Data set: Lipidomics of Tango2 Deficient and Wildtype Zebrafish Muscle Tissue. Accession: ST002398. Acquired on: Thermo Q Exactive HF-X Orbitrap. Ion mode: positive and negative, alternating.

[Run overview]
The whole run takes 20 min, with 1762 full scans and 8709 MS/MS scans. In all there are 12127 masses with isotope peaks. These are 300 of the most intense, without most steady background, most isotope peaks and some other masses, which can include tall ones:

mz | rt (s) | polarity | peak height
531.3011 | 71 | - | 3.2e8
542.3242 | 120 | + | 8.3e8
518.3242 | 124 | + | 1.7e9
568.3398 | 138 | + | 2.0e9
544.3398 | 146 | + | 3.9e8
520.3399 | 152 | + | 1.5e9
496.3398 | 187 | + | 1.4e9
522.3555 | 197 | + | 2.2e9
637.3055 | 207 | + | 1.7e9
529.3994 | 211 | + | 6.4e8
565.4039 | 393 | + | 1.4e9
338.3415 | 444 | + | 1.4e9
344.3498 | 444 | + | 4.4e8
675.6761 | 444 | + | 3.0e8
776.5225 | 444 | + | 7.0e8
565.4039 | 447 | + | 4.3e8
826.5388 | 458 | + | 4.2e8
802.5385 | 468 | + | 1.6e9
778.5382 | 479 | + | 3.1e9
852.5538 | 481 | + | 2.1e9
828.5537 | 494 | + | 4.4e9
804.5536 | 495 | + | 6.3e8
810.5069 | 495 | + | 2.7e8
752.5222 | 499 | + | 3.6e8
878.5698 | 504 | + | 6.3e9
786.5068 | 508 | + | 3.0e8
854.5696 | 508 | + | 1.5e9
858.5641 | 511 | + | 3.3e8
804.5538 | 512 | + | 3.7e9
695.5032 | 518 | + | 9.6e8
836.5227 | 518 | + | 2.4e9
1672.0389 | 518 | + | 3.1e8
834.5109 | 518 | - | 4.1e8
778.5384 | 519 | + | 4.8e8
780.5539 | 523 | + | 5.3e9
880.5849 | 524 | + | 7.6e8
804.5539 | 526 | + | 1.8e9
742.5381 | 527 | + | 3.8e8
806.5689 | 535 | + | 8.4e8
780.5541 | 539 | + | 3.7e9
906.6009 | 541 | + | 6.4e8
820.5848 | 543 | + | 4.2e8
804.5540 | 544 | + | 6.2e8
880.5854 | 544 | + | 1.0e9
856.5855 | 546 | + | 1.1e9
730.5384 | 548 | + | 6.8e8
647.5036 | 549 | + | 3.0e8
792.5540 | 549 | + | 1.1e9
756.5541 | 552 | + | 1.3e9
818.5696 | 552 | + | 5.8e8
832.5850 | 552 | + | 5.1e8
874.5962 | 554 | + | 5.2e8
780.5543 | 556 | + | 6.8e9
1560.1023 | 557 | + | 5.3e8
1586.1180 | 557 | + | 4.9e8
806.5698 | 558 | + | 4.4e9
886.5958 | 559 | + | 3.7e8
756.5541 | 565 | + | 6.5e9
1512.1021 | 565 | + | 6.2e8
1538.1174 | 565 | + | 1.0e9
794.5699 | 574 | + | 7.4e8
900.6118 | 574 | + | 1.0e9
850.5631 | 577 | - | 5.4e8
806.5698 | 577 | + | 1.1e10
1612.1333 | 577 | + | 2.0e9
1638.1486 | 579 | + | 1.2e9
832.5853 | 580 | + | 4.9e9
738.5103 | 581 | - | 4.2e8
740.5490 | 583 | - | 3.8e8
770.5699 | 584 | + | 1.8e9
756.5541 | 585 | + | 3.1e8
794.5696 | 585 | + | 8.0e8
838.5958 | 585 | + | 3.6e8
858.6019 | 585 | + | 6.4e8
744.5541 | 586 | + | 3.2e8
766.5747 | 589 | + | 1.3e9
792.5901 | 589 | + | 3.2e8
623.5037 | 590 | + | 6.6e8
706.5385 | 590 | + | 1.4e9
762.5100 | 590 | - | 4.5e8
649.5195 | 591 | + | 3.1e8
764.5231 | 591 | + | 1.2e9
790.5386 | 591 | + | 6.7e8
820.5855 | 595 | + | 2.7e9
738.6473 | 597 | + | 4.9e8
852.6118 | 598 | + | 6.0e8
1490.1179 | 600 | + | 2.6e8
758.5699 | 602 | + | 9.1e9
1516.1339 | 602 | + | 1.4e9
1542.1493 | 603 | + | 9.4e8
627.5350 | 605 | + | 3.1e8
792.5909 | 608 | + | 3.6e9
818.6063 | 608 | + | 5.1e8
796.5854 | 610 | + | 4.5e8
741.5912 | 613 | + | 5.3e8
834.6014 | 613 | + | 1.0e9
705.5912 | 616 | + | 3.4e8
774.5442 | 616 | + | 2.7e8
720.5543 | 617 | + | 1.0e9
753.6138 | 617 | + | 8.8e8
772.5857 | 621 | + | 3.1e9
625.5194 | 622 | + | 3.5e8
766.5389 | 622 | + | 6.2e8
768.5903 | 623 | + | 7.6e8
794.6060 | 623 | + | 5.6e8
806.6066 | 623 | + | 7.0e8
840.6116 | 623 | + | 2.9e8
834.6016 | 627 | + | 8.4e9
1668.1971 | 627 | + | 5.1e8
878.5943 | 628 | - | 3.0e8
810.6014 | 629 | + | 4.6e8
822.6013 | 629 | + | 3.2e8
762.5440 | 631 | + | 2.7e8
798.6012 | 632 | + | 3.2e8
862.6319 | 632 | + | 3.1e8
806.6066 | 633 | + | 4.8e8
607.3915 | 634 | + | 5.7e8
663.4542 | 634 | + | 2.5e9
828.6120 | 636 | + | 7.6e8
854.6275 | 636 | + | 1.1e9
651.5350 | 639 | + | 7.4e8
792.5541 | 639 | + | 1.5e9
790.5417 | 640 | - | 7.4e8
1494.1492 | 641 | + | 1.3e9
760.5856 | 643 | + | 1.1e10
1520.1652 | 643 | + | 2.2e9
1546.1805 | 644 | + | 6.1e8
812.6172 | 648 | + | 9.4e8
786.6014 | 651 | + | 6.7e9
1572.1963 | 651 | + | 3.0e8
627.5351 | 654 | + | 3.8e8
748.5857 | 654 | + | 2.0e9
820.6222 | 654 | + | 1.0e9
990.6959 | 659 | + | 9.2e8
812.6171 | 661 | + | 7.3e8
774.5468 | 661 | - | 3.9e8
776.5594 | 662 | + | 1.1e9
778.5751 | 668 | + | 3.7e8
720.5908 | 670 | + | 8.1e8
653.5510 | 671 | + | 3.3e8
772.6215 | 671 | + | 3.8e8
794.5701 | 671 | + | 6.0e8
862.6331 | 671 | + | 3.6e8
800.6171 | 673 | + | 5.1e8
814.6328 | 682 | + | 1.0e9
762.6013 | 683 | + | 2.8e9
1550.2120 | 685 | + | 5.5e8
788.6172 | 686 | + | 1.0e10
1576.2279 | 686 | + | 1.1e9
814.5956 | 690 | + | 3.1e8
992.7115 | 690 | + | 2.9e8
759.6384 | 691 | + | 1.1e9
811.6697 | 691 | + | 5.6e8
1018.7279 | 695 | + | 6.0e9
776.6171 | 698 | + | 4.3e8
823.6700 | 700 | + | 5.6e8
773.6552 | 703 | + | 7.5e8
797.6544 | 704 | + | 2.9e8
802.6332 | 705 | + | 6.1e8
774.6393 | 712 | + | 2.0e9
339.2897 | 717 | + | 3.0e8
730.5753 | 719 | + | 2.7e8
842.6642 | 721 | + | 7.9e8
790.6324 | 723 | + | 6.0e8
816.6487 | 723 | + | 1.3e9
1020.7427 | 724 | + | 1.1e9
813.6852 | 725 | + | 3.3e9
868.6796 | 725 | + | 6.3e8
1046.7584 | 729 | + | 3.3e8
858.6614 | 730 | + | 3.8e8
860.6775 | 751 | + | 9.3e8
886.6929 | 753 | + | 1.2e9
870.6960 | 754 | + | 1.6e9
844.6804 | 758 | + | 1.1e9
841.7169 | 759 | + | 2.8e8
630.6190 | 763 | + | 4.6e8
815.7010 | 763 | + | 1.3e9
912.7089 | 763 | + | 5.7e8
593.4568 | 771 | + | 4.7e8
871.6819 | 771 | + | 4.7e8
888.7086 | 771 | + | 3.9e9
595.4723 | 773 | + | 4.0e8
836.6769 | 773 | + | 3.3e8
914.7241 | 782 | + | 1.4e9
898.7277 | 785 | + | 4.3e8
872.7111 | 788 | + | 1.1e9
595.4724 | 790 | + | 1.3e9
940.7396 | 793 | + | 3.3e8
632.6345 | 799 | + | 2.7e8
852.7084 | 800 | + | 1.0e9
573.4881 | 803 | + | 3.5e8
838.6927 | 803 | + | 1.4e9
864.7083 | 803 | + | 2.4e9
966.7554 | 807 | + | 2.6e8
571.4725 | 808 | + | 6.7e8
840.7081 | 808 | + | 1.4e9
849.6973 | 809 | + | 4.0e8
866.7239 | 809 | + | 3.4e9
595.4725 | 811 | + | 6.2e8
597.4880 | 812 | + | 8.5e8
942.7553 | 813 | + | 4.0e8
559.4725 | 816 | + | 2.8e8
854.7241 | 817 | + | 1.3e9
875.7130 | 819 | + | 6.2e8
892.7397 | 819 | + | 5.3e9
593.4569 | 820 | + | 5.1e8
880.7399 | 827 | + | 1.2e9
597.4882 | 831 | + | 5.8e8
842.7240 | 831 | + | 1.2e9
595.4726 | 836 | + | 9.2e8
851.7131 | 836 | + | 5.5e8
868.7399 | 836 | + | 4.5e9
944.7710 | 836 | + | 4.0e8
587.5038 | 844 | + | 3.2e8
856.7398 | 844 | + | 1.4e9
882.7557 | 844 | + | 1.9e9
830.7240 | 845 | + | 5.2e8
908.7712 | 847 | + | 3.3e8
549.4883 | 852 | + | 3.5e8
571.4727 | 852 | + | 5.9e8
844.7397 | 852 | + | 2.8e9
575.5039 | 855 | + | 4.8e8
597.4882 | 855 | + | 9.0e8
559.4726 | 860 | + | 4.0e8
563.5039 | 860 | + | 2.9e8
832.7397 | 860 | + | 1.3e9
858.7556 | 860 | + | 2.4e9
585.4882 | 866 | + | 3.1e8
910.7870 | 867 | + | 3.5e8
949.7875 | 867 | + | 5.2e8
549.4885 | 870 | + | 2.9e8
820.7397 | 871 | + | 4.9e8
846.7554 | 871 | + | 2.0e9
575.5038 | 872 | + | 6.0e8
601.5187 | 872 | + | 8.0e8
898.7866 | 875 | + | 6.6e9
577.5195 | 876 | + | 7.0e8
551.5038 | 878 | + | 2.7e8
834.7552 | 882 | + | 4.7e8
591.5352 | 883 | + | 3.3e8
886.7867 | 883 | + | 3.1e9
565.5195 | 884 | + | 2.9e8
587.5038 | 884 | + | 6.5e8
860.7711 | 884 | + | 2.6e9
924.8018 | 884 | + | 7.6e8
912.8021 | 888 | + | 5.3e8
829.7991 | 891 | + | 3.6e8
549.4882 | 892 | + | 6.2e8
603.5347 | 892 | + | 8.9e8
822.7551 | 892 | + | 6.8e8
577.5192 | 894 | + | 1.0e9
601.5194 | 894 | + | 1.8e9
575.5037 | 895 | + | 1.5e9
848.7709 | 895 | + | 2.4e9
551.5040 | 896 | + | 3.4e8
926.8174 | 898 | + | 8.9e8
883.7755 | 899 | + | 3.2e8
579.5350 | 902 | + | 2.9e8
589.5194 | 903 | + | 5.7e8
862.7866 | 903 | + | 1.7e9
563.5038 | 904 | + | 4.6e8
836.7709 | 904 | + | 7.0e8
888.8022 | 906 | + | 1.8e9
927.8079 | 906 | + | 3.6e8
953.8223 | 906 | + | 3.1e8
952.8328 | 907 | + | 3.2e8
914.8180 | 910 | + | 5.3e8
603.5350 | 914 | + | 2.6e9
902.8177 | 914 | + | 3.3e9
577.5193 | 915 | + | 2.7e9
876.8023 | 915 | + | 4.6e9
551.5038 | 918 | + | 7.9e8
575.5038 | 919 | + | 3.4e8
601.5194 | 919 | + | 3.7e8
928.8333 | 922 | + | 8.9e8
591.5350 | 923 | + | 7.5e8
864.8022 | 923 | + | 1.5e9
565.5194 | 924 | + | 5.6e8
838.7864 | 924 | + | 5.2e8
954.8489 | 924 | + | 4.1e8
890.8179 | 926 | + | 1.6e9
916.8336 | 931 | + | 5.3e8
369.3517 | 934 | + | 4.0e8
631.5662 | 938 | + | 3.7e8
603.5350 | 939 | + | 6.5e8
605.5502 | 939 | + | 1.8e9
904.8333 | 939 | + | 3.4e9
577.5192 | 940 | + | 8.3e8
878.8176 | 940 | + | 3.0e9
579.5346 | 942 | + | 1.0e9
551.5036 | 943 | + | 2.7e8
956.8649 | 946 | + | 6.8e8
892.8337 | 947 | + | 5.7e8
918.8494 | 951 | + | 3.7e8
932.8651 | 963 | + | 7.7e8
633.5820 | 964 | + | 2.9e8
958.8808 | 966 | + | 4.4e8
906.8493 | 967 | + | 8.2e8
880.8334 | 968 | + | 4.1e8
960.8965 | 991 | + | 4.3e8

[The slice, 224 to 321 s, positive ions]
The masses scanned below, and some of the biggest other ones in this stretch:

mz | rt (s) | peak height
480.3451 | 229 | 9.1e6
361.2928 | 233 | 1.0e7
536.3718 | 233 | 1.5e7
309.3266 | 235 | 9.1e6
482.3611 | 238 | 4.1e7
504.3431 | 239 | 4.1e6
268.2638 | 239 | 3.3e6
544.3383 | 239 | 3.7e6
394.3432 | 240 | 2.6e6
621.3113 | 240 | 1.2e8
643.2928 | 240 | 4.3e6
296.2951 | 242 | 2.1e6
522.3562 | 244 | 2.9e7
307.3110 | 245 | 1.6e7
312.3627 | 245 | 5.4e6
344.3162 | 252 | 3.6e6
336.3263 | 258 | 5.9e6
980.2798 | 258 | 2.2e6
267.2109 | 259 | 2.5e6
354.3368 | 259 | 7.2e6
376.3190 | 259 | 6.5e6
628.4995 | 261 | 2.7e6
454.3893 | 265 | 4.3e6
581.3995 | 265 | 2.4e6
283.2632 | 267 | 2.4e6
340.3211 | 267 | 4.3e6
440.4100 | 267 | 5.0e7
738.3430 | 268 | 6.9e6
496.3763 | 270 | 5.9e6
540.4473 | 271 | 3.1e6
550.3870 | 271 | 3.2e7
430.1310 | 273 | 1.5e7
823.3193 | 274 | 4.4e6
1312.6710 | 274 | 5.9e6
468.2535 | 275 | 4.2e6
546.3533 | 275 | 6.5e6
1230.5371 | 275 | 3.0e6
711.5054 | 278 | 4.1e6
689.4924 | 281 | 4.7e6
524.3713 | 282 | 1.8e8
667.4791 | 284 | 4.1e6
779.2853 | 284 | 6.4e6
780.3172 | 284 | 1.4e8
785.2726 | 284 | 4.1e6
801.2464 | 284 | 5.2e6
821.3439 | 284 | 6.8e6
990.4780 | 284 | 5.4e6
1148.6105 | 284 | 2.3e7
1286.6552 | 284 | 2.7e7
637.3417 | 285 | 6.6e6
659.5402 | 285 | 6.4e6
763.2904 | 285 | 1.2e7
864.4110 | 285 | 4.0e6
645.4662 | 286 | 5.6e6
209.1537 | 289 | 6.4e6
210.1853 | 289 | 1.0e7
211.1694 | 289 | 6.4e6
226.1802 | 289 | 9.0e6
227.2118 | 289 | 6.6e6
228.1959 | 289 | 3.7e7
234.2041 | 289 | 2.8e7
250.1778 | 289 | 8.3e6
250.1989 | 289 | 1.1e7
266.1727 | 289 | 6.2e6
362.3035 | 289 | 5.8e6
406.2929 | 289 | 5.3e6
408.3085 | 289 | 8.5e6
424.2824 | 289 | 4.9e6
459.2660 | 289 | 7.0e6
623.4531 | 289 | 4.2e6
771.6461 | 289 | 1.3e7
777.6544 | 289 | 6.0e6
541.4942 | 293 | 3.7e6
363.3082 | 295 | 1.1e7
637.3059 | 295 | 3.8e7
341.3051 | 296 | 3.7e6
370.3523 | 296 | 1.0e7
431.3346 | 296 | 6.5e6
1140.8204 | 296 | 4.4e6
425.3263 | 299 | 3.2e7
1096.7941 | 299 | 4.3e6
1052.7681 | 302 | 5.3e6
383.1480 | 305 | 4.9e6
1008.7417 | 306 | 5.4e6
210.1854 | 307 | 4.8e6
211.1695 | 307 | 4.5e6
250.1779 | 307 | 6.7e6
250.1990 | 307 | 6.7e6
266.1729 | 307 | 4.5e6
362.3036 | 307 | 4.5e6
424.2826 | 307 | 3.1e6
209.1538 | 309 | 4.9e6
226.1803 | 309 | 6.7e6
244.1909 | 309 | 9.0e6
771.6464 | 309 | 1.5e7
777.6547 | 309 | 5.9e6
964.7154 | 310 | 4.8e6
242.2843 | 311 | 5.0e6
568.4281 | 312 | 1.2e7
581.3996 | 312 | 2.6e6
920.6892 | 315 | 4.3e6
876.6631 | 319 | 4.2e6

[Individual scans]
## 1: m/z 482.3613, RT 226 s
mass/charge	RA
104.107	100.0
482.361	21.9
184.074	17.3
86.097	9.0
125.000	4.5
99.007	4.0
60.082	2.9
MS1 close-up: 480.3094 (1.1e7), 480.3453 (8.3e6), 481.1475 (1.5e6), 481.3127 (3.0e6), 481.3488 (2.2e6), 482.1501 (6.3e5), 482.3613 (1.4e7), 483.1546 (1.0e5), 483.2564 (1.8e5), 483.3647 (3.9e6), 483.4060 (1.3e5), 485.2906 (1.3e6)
LPC O-16:0, C24H52NO6P, [M+H]+ (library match). Branching and the place of the chain on the backbone are not determined. (ether lysophosphatidylcholine).
Peak formulas, by exact mass: m/z 60.082 C3H10N+; m/z 86.097 C5H12N+; m/z 104.107 C5H14NO+; m/z 125.000 C2H6O4P+; m/z 184.074 C5H15NO4P+; m/z 482.361 precursor

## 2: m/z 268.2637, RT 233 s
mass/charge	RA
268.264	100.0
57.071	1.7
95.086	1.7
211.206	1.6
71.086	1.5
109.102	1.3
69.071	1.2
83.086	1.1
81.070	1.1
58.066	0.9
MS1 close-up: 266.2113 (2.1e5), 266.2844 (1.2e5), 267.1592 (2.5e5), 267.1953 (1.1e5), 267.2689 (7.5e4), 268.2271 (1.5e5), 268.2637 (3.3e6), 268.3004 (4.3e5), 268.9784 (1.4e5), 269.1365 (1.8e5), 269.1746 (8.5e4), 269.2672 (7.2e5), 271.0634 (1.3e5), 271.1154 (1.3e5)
Composition C17H34NO+; not identified further. (p = 1.00).
Peak formulas, by exact mass: m/z 57.071 C4H9+; m/z 58.066 C3H8N+; m/z 69.071 C5H9+ (C12H25NO lost); m/z 71.086 C5H11+ (C12H23NO lost); m/z 81.070 C6H9+ (C11H25NO lost); m/z 83.086 C6H11+ (C11H23NO lost); m/z 95.086 C7H11+ (C10H23NO lost); m/z 109.102 C8H13+ (C9H21NO lost); m/z 211.206 C14H27O+ (C3H7N lost); m/z 268.264 precursor

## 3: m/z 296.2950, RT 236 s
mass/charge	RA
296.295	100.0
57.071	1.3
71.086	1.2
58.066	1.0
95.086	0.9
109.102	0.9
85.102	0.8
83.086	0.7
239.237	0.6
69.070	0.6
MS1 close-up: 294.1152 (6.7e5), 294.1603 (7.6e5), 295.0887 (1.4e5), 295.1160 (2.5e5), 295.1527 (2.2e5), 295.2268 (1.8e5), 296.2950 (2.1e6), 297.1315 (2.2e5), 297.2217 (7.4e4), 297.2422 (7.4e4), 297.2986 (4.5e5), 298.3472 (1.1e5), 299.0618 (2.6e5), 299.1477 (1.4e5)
Composition C19H38NO+; not identified further. (p = 0.95).
Peak formulas, by exact mass: m/z 57.071 C4H9+; m/z 58.066 C3H8N+; m/z 69.070 C5H9+; m/z 71.086 C5H11+; m/z 83.086 C6H11+; m/z 85.102 C6H13+; m/z 95.086 C7H11+; m/z 109.102 C8H13+ (C11H25NO lost); m/z 296.295 precursor

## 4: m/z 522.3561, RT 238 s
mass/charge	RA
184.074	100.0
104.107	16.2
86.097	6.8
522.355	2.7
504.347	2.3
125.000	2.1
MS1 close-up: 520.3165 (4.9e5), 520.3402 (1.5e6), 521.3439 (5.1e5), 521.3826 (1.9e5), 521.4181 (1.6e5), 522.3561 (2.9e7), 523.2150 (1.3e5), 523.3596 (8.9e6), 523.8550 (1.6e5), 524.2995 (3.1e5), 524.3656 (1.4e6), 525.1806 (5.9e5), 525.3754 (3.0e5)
Fragments are those of a lysophosphatidylcholine. Mass fits LPC 18:1, C26H52NO7P, as [M+H]+. Double-bond position and branching are not determined.
Peak formulas, by exact mass: m/z 86.097 C5H12N+; m/z 104.107 C5H14NO+; m/z 184.074 C5H15NO4P+; m/z 522.355 precursor

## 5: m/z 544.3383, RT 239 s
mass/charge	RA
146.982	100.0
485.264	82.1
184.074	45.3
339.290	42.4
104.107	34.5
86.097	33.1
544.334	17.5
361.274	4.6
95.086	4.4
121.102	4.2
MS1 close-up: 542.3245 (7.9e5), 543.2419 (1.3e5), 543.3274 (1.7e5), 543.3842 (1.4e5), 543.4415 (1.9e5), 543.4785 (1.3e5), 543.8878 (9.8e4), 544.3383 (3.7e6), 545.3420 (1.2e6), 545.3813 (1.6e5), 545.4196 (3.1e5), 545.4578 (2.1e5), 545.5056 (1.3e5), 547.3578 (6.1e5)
Probably LPC 18:1, C26H52NO7P, as [M+Na]+. (p = 0.80).
Peak formulas, by exact mass: m/z 86.097 C5H12N+; m/z 95.086 C7H11+; m/z 104.107 C5H14NO+; m/z 121.102 C9H13+; m/z 146.982 C2H5NaO4P+; m/z 485.264 C23H43NaO7P+ (C3H9N lost); m/z 544.334 precursor

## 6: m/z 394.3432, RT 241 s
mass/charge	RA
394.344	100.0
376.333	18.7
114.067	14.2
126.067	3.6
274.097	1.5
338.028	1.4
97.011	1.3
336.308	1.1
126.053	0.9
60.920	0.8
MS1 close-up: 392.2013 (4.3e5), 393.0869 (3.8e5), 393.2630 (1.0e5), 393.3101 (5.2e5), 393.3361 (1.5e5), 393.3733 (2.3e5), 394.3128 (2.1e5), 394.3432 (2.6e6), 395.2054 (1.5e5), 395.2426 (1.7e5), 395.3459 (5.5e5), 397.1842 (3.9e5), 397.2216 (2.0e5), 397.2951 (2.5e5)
Ion formula probably C23H44N3O2+. (p = 0.73).
Peak formulas, by exact mass: m/z 114.067 C4H8N3O+; m/z 126.067 C5H8N3O+; m/z 376.333 C23H42N3O+ (H2O lost); m/z 394.344 precursor

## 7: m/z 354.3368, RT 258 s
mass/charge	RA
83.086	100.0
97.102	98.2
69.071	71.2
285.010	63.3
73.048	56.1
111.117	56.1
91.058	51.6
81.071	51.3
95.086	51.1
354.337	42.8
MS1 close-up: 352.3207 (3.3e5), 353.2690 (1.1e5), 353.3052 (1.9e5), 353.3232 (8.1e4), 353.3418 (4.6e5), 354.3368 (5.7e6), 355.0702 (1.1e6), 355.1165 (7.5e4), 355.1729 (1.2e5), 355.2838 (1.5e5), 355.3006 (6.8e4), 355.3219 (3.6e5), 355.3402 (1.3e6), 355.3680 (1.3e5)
Level 3: related to FA 22:1 amide, with +O (+15.9949 Da). (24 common, 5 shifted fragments) Ion C22H44NO2+, neutral C22H43NO2. The scaffold is a hypothesis.
Peak formulas, by exact mass: m/z 69.071 C5H9+; m/z 81.071 C6H9+; m/z 83.086 C6H11+; m/z 95.086 C7H11+; m/z 97.102 C7H13+; m/z 111.117 C8H15+; m/z 354.337 precursor

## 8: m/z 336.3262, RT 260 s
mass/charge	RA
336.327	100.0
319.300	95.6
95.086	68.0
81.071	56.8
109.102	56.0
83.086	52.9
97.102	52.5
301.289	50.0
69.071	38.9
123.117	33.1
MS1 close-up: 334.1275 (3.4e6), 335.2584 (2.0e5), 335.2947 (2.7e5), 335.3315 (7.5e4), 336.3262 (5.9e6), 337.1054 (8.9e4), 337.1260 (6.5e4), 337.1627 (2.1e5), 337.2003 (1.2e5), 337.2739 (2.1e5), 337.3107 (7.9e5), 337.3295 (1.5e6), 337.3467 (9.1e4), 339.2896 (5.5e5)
Appears at about the same time as scan 7, and together they fit one molecule, C22H43NO2, as [M+H]+ there and [M+H-H2O]+ here. That would make the ion C22H42NO+.
Peak formulas, by exact mass: m/z 69.071 C5H9+; m/z 81.071 C6H9+; m/z 83.086 C6H11+; m/z 95.086 C7H11+; m/z 97.102 C7H13+; m/z 109.102 C8H13+; m/z 123.117 C9H15+; m/z 319.300 C22H39O+ (NH3 lost); m/z 336.327 precursor

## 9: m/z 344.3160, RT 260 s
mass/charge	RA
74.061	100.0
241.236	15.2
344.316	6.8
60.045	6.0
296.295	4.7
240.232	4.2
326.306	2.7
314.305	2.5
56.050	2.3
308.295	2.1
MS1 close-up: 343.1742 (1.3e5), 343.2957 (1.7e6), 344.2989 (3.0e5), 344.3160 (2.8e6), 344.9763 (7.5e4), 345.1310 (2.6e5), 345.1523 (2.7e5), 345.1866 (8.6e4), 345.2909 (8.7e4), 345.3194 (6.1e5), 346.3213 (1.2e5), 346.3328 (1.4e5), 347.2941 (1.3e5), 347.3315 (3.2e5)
C20H42NO3+; most likely C20H41NO3 as [M+H]+. No structure assigned. (p = 0.86).
Peak formulas, by exact mass: m/z 60.045 C2H6NO+; m/z 74.061 C3H8NO+; m/z 296.295 C19H38NO+ (CH4O2 lost); m/z 344.316 precursor

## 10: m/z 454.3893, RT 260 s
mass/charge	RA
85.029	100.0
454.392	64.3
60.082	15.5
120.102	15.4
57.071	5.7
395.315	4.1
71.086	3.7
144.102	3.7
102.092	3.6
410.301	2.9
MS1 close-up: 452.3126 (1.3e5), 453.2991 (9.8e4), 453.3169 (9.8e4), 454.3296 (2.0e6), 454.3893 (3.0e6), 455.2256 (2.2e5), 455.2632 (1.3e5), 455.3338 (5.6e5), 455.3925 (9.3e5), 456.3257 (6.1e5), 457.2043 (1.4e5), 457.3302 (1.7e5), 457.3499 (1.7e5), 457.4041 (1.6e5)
[M+H]+ of CAR 20:1, C27H51NO4 (rule-based lipid annotation). The chain is known only by its carbons and double bonds.
Peak formulas, by exact mass: m/z 57.071 C4H9+; m/z 60.082 C3H10N+; m/z 85.029 C4H5O2+; m/z 120.102 C5H14NO2+; m/z 454.392 precursor

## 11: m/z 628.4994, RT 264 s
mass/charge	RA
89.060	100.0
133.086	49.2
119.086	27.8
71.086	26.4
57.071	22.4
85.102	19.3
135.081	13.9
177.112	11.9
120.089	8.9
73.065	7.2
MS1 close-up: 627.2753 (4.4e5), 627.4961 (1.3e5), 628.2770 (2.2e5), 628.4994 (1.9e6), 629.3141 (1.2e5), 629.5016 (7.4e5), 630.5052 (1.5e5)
[M+NH4]+ of C32H66O10; a weak lead is CCCCCCCCCCCCCCOCCOCCOCCOCCOCCOCCOCCOCCOCCO or something close to it. (p = 0.51). Class: Organooxygen compounds.
Peak formulas, by exact mass: m/z 57.071 C4H9+; m/z 71.086 C5H11+; m/z 73.065 C4H9O+; m/z 85.102 C6H13+; m/z 89.060 C4H9O2+; m/z 119.086 C9H11+; m/z 133.086 C6H13O3+; m/z 135.081 C9H11O+; m/z 177.112 C8H17O4+

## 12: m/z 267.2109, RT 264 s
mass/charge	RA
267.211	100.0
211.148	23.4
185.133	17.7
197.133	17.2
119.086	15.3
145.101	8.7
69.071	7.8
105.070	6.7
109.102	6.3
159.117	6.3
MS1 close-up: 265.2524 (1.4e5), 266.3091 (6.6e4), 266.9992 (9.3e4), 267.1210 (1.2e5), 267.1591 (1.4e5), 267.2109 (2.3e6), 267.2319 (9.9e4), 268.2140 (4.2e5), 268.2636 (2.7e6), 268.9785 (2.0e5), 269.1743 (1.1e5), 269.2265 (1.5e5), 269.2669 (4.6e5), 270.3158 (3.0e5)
Composition C20H27+; not identified further. (p = 1.00).
Peak formulas, by exact mass: m/z 69.071 C5H9+ (C15H18 lost); m/z 105.070 C8H9+ (C12H18 lost); m/z 109.102 C8H13+ (C12H14 lost); m/z 119.086 C9H11+ (C11H16 lost); m/z 145.101 C11H13+ (C9H14 lost); m/z 159.117 C12H15+ (C8H12 lost); m/z 185.133 C14H17+ (C6H10 lost); m/z 197.133 C15H17+ (C5H10 lost); m/z 211.148 C16H19+ (C4H8 lost); m/z 267.211 precursor

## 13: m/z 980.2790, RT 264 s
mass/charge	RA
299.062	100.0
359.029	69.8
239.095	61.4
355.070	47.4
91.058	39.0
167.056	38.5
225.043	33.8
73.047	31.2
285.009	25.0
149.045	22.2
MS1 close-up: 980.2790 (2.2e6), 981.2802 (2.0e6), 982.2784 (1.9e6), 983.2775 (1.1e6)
Reads as siloxane background ion. (p = 0.95)

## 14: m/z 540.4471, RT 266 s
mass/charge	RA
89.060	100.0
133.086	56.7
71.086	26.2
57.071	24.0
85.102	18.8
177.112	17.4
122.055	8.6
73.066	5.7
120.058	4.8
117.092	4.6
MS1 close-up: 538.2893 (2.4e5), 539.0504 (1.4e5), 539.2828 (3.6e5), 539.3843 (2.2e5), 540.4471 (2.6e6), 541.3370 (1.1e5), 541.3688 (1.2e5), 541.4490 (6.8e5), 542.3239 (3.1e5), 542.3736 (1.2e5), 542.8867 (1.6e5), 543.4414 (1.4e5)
[M+NH4]+ of C28H58O8; a weak lead is CCCCCCCCCCCCCCOCCOCCOCCOCCOCCOCCOCCO or something close to it. (p = 0.60). Class: Organooxygen compounds.
Peak formulas, by exact mass: m/z 57.071 C4H9+; m/z 71.086 C5H11+; m/z 73.066 C4H9O+; m/z 85.102 C6H13+; m/z 117.092 C6H13O2+

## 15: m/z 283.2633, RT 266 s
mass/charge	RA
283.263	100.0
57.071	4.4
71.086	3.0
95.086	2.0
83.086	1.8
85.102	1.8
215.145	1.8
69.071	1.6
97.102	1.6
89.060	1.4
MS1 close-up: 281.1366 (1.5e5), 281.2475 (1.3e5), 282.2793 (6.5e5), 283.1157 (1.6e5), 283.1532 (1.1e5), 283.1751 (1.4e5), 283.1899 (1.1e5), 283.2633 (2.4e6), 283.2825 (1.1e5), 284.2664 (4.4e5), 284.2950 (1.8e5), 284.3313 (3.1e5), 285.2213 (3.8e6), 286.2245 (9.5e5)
Composition C18H35O2+; not identified further. (p = 1.00).
Peak formulas, by exact mass: m/z 57.071 C4H9+; m/z 69.071 C5H9+; m/z 71.086 C5H11+; m/z 83.086 C6H11+; m/z 85.102 C6H13+ (C12H22O2 lost); m/z 95.086 C7H11+ (C11H24O2 lost); m/z 97.102 C7H13+ (C11H22O2 lost); m/z 283.263 precursor

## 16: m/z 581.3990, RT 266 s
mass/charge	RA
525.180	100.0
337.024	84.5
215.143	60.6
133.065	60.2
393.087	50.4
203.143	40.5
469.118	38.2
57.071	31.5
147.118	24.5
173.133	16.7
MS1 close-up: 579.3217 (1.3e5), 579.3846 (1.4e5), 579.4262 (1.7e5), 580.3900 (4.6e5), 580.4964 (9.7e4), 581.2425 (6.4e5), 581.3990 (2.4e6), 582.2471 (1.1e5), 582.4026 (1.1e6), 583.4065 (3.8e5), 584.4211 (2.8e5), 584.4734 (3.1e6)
Ion formula probably C40H53O3+. The call may need more than this one scan.

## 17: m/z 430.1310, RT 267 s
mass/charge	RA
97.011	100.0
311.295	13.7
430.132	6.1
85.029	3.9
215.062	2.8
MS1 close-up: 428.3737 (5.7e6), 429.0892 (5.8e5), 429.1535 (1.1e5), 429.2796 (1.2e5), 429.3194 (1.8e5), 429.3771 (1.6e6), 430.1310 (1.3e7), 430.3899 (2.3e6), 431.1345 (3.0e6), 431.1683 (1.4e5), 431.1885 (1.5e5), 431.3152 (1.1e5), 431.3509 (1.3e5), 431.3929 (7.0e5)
Ranked ion formulas (unconfirmed): C22H24NO6S+ 0.18.

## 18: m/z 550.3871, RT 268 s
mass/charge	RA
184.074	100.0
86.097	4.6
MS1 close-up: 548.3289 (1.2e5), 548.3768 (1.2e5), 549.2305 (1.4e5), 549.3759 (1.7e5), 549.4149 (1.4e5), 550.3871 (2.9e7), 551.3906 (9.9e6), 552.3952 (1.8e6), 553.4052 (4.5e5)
Lipid LPC 20:1 (C28H56NO7P, [M+H]+); chains and positions are not fixed. (p = 0.98).
Peak formulas, by exact mass: m/z 86.097 C5H12N+; m/z 184.074 C5H15NO4P+

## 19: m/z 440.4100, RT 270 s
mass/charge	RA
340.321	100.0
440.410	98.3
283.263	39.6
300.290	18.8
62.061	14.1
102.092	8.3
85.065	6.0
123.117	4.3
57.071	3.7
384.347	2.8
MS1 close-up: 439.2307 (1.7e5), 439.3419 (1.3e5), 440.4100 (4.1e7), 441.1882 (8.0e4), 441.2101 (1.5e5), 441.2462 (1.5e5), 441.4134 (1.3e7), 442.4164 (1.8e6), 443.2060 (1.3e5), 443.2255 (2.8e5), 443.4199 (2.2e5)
Composition C27H54NO3+; not identified further. (p = 0.99).
Peak formulas, by exact mass: m/z 62.061 C2H8NO+; m/z 85.065 C5H9O+; m/z 102.092 C5H12NO+; m/z 123.117 C9H15+; m/z 283.263 C18H35O2+ (C9H19NO lost); m/z 340.321 C21H42NO2+ (C6H12O lost); m/z 440.410 precursor

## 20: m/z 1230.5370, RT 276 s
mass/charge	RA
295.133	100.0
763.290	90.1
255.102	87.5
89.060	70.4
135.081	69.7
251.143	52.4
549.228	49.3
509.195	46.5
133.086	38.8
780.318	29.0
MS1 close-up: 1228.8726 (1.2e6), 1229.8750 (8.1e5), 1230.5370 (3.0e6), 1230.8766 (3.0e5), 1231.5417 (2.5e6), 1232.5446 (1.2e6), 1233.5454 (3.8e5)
Low-mass fragments fit 133.086 C6H13O3+, 89.060 C4H9O2+. Often a marker: 133.086 (polyethylene glycol unit), 89.060 (polyethylene glycol unit); isomers are possible.

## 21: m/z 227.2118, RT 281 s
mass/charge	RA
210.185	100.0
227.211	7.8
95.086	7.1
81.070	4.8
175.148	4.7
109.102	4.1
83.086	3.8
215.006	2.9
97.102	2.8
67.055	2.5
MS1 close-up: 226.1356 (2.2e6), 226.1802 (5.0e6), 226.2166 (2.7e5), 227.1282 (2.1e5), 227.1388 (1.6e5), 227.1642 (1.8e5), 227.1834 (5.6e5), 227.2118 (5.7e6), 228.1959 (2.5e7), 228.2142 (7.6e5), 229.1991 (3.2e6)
Composition C13H27N2O+; not identified further. (p = 0.95).
Peak formulas, by exact mass: m/z 81.070 C6H9+ (C7H18N2O lost); m/z 95.086 C7H11+ (C6H16N2O lost); m/z 109.102 C8H13+ (C5H14N2O lost); m/z 210.185 C13H24NO+ (NH3 lost); m/z 227.211 precursor

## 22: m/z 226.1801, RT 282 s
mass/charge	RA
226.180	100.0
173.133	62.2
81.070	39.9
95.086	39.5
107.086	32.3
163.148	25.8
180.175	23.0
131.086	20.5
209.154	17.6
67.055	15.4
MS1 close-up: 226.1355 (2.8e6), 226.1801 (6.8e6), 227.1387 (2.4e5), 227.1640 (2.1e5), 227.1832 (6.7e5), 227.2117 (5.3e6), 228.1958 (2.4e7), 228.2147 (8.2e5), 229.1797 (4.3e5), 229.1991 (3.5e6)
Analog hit: Brassylic acid | O=C(O)CCCCCCCCCCCC(=O)O | [M+H-H2O]+ | delta -0.9840 | +HN -O. 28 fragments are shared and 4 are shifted. That gives C13H24NO2+. Probably O replaced by NH (such as acid to amide); the site is not known. The formula is firmer than the structure.
Peak formulas, by exact mass: m/z 81.070 C6H9+ (C7H15NO2 lost); m/z 95.086 C7H11+ (C6H13NO2 lost); m/z 107.086 C8H11+ (C5H13NO2 lost); m/z 131.086 C10H11+; m/z 163.148 C12H19+ (CH5NO2 lost); m/z 173.133 C13H17+ (2 H2O + NH3 lost); m/z 180.175 C12H22N+ (CH2O2 lost); m/z 209.154 C13H21O2+ (NH3 lost); m/z 226.180 precursor

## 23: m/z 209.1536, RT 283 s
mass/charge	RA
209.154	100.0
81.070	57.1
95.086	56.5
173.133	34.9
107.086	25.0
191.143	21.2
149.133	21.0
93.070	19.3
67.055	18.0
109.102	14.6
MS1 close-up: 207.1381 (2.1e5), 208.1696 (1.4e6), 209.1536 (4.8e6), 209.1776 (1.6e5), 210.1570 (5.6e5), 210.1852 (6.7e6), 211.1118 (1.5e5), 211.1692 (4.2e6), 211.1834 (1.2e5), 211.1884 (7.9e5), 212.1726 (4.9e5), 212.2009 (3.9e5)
Composition C13H21O2+; not identified further. (p = 1.00).
Peak formulas, by exact mass: m/z 67.055 C5H7+ (C8H14O2 lost); m/z 81.070 C6H9+ (C7H12O2 lost); m/z 93.070 C7H9+ (C6H12O2 lost); m/z 95.086 C7H11+ (C6H10O2 lost); m/z 107.086 C8H11+ (C5H10O2 lost); m/z 109.102 C8H13+ (C5H8O2 lost); m/z 149.133 C11H17+ (C2H4O2 lost); m/z 173.133 C13H17+ (2 H2O lost); m/z 191.143 C13H19O+ (H2O lost); m/z 209.154 precursor

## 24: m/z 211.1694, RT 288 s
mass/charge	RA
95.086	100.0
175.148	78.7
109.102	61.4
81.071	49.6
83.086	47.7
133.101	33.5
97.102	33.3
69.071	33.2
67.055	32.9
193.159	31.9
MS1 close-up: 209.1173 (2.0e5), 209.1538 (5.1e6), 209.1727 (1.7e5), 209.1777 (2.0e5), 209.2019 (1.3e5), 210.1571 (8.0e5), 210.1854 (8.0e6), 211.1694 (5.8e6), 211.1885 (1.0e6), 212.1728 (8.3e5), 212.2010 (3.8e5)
Composition C13H23O2+; not identified further. (p = 1.00).
Peak formulas, by exact mass: m/z 67.055 C5H7+ (C8H16O2 lost); m/z 69.071 C5H9+ (C8H14O2 lost); m/z 81.071 C6H9+ (C7H14O2 lost); m/z 83.086 C6H11+ (C7H12O2 lost); m/z 95.086 C7H11+ (C6H12O2 lost); m/z 97.102 C7H13+ (C6H10O2 lost); m/z 109.102 C8H13+ (C5H10O2 lost); m/z 133.101 C10H13+; m/z 175.148 C13H19+ (2 H2O lost); m/z 193.159 C13H21O+ (H2O lost)

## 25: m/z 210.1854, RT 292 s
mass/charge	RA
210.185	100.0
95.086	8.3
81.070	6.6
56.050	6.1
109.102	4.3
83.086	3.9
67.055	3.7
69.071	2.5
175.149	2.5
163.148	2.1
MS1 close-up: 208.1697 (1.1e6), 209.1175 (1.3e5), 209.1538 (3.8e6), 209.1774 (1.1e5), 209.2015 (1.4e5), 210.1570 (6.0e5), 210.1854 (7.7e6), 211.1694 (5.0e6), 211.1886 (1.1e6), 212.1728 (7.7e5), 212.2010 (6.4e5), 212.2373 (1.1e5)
Elutes with scan 21, which has this ion among its fragments, so it may be a piece broken off in the ion source. From this scan alone: Composition C13H24NO+; not identified further. (p = 1.00).
Peak formulas, by exact mass: m/z 56.050 C3H6N+ (C10H18O lost); m/z 67.055 C5H7+ (C8H17NO lost); m/z 69.071 C5H9+ (C8H15NO lost); m/z 81.070 C6H9+ (C7H15NO lost); m/z 83.086 C6H11+ (C7H13NO lost); m/z 95.086 C7H11+ (C6H13NO lost); m/z 109.102 C8H13+ (C5H11NO lost); m/z 163.148 C12H19+ (CH5NO lost); m/z 175.149 C13H19+ (H2O + NH3 lost); m/z 210.185 precursor

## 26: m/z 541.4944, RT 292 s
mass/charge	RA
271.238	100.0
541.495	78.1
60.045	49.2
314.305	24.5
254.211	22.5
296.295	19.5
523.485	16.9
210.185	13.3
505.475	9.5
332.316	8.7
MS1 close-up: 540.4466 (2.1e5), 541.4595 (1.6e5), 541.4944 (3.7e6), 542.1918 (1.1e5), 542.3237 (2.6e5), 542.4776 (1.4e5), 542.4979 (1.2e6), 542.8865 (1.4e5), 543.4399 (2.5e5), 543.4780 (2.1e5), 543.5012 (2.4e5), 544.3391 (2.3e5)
Tentatively the lipid Cer 32:2;O3 (C32H61NO4, [M+NH4]+). (p = 0.64).
Peak formulas, by exact mass: m/z 60.045 C2H6NO+; m/z 210.185 C13H24NO+; m/z 254.211 C15H28NO2+; m/z 271.238 C15H31N2O2+; m/z 296.295 C19H38NO+; m/z 314.305 C19H40NO2+; m/z 332.316 C19H42NO3+; m/z 505.475 C32H61N2O2+ (2 H2O lost); m/z 523.485 C32H63N2O3+ (H2O lost); m/z 541.495 precursor

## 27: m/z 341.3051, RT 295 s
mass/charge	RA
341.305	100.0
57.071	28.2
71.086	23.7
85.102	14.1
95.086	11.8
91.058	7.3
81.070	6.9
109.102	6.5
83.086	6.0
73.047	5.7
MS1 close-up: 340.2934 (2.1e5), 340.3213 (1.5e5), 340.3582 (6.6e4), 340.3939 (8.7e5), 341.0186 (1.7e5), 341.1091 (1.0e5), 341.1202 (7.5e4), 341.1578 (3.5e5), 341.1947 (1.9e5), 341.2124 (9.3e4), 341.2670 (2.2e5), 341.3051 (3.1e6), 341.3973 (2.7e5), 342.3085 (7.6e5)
Lipid MG 18:0 (C21H42O4, [M+H-H2O]+); chains and positions are not fixed. (p = 0.90).
Peak formulas, by exact mass: m/z 57.071 C4H9+; m/z 71.086 C5H11+; m/z 81.070 C6H9+; m/z 83.086 C6H11+; m/z 85.102 C6H13+; m/z 95.086 C7H11+; m/z 109.102 C8H13+; m/z 341.305 precursor

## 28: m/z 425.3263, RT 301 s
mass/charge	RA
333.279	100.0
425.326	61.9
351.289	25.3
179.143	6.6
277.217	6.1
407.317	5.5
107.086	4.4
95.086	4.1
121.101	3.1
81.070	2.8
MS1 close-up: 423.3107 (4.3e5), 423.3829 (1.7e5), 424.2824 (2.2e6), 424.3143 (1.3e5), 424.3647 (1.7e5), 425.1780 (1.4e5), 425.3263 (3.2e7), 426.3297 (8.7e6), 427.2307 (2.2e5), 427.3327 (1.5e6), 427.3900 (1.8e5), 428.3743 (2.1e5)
C25H45O5+; most likely C25H44O5 as [M+H]+. No structure assigned. (p = 0.98). Class: Fatty Acyls.
Peak formulas, by exact mass: m/z 95.086 C7H11+; m/z 107.086 C8H11+; m/z 179.143 C12H19O+; m/z 277.217 C18H29O2+ (C7H16O3 lost); m/z 333.279 C22H37O2+ (C3H8O3 lost); m/z 351.289 C22H39O3+ (C3H6O2 lost); m/z 407.317 C25H43O4+ (H2O lost); m/z 425.326 precursor
Possible structures for C25H44O5 [M+H]+ (probability): CCCCCc1oc(CCCCCCCCCCC(=O)OCC(O)CO)c(C)c1C (in silico) (16%); CCCCCc1oc(CCCCCCCCCCC(=O)OC(CO)CO)c(C)c1C (in silico) (5%); something else (79%)

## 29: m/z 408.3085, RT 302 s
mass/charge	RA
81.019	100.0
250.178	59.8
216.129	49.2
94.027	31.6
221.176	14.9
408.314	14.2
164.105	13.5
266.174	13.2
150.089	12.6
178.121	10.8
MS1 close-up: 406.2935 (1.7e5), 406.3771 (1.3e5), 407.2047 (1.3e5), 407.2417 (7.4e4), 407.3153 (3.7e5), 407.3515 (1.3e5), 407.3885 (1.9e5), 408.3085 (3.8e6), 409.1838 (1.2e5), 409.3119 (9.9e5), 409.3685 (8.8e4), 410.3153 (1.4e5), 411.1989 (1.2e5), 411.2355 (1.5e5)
Unknown.

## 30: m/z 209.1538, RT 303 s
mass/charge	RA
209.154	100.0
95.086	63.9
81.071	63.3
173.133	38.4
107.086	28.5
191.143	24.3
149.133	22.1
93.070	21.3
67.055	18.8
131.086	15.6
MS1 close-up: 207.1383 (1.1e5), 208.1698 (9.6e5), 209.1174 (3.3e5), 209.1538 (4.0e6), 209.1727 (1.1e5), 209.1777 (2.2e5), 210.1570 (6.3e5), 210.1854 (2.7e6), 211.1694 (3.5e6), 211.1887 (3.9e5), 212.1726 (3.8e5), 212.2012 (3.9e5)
Composition C13H21O2+; not identified further. (p = 1.00).
Peak formulas, by exact mass: m/z 67.055 C5H7+ (C8H14O2 lost); m/z 81.071 C6H9+ (C7H12O2 lost); m/z 93.070 C7H9+ (C6H12O2 lost); m/z 95.086 C7H11+ (C6H10O2 lost); m/z 107.086 C8H11+ (C5H10O2 lost); m/z 131.086 C10H11+; m/z 149.133 C11H17+ (C2H4O2 lost); m/z 173.133 C13H17+ (2 H2O lost); m/z 191.143 C13H19O+ (H2O lost); m/z 209.154 precursor

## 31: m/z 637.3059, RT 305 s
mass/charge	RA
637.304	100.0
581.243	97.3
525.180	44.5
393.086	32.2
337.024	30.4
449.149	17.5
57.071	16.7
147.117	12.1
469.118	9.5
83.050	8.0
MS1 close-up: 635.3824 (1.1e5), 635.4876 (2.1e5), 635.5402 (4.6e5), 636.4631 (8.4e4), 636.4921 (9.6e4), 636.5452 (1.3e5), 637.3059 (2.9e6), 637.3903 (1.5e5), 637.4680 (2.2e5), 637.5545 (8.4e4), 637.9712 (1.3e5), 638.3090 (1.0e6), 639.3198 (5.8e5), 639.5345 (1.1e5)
Low-mass fragments fit 147.117 C11H15+, 83.050 C5H7O+, 57.071 C4H9+.

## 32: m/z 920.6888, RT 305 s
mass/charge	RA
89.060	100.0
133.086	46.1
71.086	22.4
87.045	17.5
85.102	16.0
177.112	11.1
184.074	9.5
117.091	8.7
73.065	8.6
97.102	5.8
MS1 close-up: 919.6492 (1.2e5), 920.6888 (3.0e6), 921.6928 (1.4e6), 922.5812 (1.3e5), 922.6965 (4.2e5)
[M+NH4]+ of C46H94O16; a weak lead is CCCCCCCCCCCCCCCCOCCOCCOCCOCCOCCOCCOCCOCCOCCOCCOCCOCCOCCOCCOCCO or something close to it. (p = 0.51). Class: Organooxygen compounds.
Peak formulas, by exact mass: m/z 71.086 C5H11+; m/z 73.065 C4H9O+; m/z 85.102 C6H13+; m/z 87.045 C4H7O2+; m/z 89.060 C4H9O2+; m/z 97.102 C7H13+; m/z 117.091 C6H13O2+; m/z 133.086 C6H13O3+; m/z 177.112 C8H17O4+
Possible structures for C46H94O16 [M+NH4]+ (probability): CCCCCCCCCCCCCCCCOCCOCCOCCOCCOCCOCCOCCOCCOCCOCCOCCOCCOCCOCCOCCO (37%); something else (63%)

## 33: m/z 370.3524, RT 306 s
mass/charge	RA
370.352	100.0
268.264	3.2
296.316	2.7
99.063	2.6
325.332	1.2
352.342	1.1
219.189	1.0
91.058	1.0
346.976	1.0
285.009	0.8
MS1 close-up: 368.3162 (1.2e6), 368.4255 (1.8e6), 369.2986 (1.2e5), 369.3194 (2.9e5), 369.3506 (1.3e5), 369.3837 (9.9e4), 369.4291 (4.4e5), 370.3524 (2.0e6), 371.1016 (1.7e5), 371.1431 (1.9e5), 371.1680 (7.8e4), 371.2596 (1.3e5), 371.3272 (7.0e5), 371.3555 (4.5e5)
Precursor loses H2O to 352.342, CH3NO to 325.332.

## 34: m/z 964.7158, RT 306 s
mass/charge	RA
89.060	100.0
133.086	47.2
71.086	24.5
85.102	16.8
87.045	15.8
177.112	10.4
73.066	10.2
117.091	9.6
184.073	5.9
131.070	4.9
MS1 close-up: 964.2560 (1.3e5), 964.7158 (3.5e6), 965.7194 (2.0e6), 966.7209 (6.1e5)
C48H102NO17+; most likely C48H98O17 as [M+NH4]+. No structure assigned. (p = 0.96).
Peak formulas, by exact mass: m/z 71.086 C5H11+; m/z 73.066 C4H9O+; m/z 85.102 C6H13+; m/z 87.045 C4H7O2+; m/z 89.060 C4H9O2+; m/z 117.091 C6H13O2+; m/z 131.070 C6H11O3+; m/z 133.086 C6H13O3+; m/z 177.112 C8H17O4+

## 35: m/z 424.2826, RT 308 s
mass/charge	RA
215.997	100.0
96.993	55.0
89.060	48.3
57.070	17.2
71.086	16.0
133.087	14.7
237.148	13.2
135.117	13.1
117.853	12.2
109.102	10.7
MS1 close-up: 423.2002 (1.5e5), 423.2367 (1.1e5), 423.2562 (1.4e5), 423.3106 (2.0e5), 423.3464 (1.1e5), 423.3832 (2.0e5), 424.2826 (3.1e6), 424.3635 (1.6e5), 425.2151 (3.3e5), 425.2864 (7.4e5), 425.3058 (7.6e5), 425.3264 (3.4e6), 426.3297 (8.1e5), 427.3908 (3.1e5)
Low-mass fragments fit 135.117 C10H15+, 133.087 C6H13O3+, 109.102 C8H13+, 89.060 C4H9O2+, 71.086 C5H11+, 57.070 C4H9+. Often a marker: 89.060 (polyethylene glycol unit); isomers are possible.

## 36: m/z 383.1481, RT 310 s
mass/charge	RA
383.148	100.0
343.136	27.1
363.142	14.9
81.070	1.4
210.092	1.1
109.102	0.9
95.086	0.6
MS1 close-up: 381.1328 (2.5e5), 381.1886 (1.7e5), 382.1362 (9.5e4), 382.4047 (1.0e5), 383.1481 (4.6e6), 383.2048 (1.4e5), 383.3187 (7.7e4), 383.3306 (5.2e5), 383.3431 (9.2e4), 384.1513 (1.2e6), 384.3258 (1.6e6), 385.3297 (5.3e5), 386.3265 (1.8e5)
Precursor loses HF to 363.142. Low-mass fragments fit 81.070 C6H9+.

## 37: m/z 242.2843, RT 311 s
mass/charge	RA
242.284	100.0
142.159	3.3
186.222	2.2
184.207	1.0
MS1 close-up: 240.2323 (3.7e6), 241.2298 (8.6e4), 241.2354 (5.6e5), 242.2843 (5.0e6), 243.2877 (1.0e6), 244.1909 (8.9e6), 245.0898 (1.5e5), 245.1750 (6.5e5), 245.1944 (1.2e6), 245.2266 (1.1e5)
[M]+ of C16H36N; best candidate, uncertain: Tetrabutylammonium, CCCC[N+](CCCC)(CCCC)CCCC. (p = 0.54). Class: Organonitrogen compounds.
Peak formulas, by exact mass: m/z 142.159 C9H20N+ (C7H16 lost); m/z 184.207 C12H26N+ (C4H10 lost); m/z 186.222 C12H28N+ (C4H8 lost); m/z 242.284 precursor
Possible structures for C16H36N [M]+ (probability): Tetrabutylammonium, CCCC[N+](CCCC)(CCCC)CCCC (54%); something else (46%)

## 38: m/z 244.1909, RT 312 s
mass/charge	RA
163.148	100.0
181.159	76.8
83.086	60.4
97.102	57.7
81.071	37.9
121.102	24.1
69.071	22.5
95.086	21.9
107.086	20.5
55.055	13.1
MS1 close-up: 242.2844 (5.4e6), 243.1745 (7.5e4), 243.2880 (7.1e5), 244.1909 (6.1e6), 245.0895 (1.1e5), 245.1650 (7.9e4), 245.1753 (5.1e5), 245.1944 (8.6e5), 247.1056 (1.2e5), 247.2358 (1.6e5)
Composition C13H26NO3+; not identified further. (p = 1.00).
Peak formulas, by exact mass: m/z 55.055 C4H7+ (C9H19NO3 lost); m/z 69.071 C5H9+ (C8H17NO3 lost); m/z 81.071 C6H9+ (C7H17NO3 lost); m/z 83.086 C6H11+ (C7H15NO3 lost); m/z 95.086 C7H11+ (C6H15NO3 lost); m/z 97.102 C7H13+ (C6H13NO3 lost); m/z 107.086 C8H11+; m/z 121.102 C9H13+; m/z 163.148 C12H19+; m/z 181.159 C12H21O+ (CH5NO2 lost)

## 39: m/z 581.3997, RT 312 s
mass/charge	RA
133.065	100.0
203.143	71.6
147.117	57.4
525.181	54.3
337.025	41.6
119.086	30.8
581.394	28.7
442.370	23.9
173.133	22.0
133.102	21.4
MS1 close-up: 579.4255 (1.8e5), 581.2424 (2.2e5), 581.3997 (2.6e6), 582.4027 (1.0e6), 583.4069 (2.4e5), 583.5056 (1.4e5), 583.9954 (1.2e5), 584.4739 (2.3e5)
C40H53O3+; most likely C40H52O3 as [M+H]+. No structure assigned. (p = 0.90). Class: Prenol lipids.
Peak formulas, by exact mass: m/z 119.086 C9H11+; m/z 133.065 C9H9O+; m/z 133.102 C10H13+; m/z 147.117 C11H15+; m/z 173.133 C13H17+; m/z 203.143 C14H19O+
Possible structures for C40H52O3 [M+H]+ (probability): Phoenicoxanthin, CC(C=CC=C(C)C=CC1=C(C)C(=O)CCC1(C)C)=CC=CC=C(C)C=CC=C(C)C=CC1=C(C)C(=O)C(O)CC1(C)C (15%); something else (85%)

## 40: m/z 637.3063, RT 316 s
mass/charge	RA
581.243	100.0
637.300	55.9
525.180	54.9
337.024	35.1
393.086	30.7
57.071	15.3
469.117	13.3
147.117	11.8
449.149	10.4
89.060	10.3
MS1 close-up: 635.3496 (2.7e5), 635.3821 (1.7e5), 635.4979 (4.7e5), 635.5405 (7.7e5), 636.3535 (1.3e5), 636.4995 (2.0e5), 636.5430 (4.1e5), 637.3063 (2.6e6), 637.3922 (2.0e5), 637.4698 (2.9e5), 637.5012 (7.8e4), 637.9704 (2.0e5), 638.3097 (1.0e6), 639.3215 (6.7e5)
Low-mass fragments fit 89.060 C4H9O2+, 57.071 C4H9+.

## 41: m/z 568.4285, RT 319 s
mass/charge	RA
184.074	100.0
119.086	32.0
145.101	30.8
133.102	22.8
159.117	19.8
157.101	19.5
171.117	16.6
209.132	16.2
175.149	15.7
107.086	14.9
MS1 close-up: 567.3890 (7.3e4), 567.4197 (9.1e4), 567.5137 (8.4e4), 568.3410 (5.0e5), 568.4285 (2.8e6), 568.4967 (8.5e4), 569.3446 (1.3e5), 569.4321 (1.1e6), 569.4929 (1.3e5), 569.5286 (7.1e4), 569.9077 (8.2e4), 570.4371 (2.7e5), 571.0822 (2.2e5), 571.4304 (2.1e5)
Low-mass fragments fit 171.117 C13H15+, 159.117 C12H15+, 157.101 C12H13+, 145.101 C11H13+, 133.102 C10H13+, 119.086 C9H11+, 107.086 C8H11+.

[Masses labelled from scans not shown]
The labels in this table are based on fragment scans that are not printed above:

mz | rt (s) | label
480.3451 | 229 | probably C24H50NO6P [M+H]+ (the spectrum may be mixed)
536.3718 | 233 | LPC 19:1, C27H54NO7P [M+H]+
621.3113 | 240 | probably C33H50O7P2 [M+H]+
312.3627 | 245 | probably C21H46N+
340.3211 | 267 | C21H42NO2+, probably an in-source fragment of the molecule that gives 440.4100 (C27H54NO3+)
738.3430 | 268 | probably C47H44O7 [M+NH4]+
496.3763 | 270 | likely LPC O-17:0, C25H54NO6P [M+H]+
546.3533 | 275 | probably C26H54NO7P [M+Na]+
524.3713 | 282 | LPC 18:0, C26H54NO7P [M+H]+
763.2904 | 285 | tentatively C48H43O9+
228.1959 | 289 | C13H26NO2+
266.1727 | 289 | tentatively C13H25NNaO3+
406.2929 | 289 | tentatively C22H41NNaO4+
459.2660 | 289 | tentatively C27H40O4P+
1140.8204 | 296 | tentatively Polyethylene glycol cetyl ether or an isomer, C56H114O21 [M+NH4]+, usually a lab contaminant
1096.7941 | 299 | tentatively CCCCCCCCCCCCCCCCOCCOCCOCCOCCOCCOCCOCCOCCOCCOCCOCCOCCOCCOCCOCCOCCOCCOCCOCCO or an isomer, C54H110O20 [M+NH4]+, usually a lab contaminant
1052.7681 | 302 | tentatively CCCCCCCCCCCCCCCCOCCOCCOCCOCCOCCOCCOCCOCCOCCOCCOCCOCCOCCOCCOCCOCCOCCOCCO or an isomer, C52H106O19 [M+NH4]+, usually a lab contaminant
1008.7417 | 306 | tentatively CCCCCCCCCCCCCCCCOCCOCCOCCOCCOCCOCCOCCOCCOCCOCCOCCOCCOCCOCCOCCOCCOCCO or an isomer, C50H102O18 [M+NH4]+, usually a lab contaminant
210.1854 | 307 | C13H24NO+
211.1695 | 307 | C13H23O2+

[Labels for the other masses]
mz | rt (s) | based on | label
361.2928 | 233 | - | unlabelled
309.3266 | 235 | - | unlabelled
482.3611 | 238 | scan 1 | putatively LPC O-16:0, C24H52NO6P [M+H]+
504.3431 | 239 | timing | probably [M+Na]+ of the molecule that gives 482.3611 (putatively LPC O-16:0)
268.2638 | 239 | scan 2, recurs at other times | C17H34NO+ (perhaps background, or a peak's tail)
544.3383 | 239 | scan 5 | likely LPC 18:1, C26H52NO7P [M+Na]+
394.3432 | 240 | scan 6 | tentatively C23H44N3O2+
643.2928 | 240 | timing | probably [M+Na]+ of the molecule that gives 621.3113 (C33H50O7P2)
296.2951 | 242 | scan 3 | C19H38NO+
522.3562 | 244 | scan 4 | LPC 18:1, C26H52NO7P [M+H]+
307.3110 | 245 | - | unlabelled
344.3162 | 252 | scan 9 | probably C20H41NO3 [M+H]+
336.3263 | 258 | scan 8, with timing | probably [M+H-H2O]+ of the molecule that gives 354.3368 (C22H43NO2)
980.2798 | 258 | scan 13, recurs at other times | probably a siloxane background ion (perhaps background, or a peak's tail)
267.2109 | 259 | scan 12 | C20H27+
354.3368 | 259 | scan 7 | C22H44NO2+, which with 376.3190 and 336.3263 fits [M+H]+ of C22H43NO2
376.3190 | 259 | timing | probably [M+Na]+ of the molecule that gives 354.3368 (C22H43NO2)
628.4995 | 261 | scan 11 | tentatively CCCCCCCCCCCCCCOCCOCCOCCOCCOCCOCCOCCOCCOCCO or an isomer, C32H66O10 [M+NH4]+, usually a lab contaminant
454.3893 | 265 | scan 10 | CAR 20:1, C27H51NO4 [M+H]+
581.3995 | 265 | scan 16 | tentatively C40H53O3+
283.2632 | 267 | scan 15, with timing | C18H35O2+, probably an in-source fragment of the molecule that gives 440.4100 (C27H54NO3+)
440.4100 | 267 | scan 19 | C27H54NO3+
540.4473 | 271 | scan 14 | tentatively CCCCCCCCCCCCCCOCCOCCOCCOCCOCCOCCOCCO or an isomer, C28H58O8 [M+NH4]+, usually a lab contaminant
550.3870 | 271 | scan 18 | LPC 20:1, C28H56NO7P [M+H]+
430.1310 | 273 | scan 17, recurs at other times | unlabelled (perhaps background, or a peak's tail)
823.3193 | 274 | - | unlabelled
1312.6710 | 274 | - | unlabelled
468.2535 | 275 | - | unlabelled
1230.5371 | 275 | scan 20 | unlabelled
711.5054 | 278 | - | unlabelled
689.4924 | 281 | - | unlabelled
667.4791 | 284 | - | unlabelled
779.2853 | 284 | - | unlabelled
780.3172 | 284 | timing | probably [M+NH4]+ of the molecule that gives 763.2904 (tentatively C48H42O9)
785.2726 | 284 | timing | probably [M+Na]+ of the molecule that gives 763.2904 (tentatively C48H42O9)
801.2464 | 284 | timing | probably [M+K]+ of the molecule that gives 763.2904 (tentatively C48H42O9)
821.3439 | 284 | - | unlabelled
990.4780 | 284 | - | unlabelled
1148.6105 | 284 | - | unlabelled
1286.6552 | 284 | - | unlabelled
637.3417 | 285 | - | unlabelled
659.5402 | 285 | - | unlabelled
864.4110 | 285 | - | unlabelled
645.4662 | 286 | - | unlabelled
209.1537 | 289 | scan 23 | C13H21O2+
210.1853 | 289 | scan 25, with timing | C13H24NO+, probably an in-source fragment of the molecule that gives 227.2118 (C13H27N2O+)
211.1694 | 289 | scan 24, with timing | probably [M+H-NH3]+ of the molecule that gives 228.1959 (C13H25NO2)
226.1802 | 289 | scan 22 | C13H24NO2+
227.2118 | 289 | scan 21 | C13H27N2O+
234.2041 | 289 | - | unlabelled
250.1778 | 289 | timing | probably [M+Na]+ of the molecule that gives 228.1959 (C13H25NO2)
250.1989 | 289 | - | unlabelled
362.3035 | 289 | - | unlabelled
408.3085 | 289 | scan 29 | unlabelled
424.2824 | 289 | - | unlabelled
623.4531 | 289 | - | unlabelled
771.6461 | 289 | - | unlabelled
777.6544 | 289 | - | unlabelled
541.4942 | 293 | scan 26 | tentatively Cer 32:2;O3, C32H61NO4 [M+NH4]+
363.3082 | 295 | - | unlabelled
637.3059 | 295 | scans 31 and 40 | unlabelled
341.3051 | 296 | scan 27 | MG 18:0, C21H42O4 [M+H-H2O]+
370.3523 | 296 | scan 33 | unlabelled
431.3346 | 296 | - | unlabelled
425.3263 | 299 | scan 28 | probably C25H44O5 [M+H]+
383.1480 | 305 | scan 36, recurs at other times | unlabelled (perhaps background, or a peak's tail)
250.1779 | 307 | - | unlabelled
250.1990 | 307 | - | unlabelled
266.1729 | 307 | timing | probably [M+Na]+ of the molecule that gives 244.1909 (C13H25NO3)
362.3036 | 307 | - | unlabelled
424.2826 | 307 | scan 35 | unlabelled
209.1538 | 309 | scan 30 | C13H21O2+
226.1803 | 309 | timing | probably [M+H-H2O]+ of the molecule that gives 244.1909 (C13H25NO3)
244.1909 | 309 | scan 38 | C13H26NO3+, which with 266.1729 and 226.1803 fits [M+H]+ of C13H25NO3
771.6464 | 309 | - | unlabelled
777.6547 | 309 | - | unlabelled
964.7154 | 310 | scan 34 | probably C48H98O17 [M+NH4]+
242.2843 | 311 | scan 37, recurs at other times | tentatively Tetrabutylammonium, C16H36N [M]+, usually a lab contaminant (perhaps background, or a peak's tail)
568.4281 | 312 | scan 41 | unlabelled
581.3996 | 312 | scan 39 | probably C40H52O3 [M+H]+
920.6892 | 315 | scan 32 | tentatively CCCCCCCCCCCCCCCCOCCOCCOCCOCCOCCOCCOCCOCCOCCOCCOCCOCCOCCOCCOCCO or an isomer, C46H94O16 [M+NH4]+, usually a lab contaminant
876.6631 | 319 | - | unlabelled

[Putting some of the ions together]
- At 238 s, 2 masses probably come from one molecule, putatively LPC O-16:0 (C24H52NO6P): 482.3611 [M+H]+ and 504.3431 [M+Na]+.
- At 240 s, 2 masses probably come from one molecule, C33H50O7P2: 621.3113 [M+H]+ and 643.2928 [M+Na]+.
- At 259 s, 3 masses probably come from one molecule, C22H43NO2: 354.3368 [M+H]+, 376.3190 [M+Na]+ and 336.3263 [M+H-H2O]+.
- At 285 s, 4 masses probably come from one molecule, C48H42O9: 763.2904 [M+H]+, 785.2726 [M+Na]+, 780.3172 [M+NH4]+ and 801.2464 [M+K]+.
- At 289 s, 3 masses probably come from one molecule, C13H25NO2: 228.1959 [M+H]+, 250.1778 [M+Na]+ and 211.1694 [M+H-NH3]+.
- At 309 s, 3 masses probably come from one molecule, C13H25NO3: 244.1909 [M+H]+, 266.1729 [M+Na]+ and 226.1803 [M+H-H2O]+.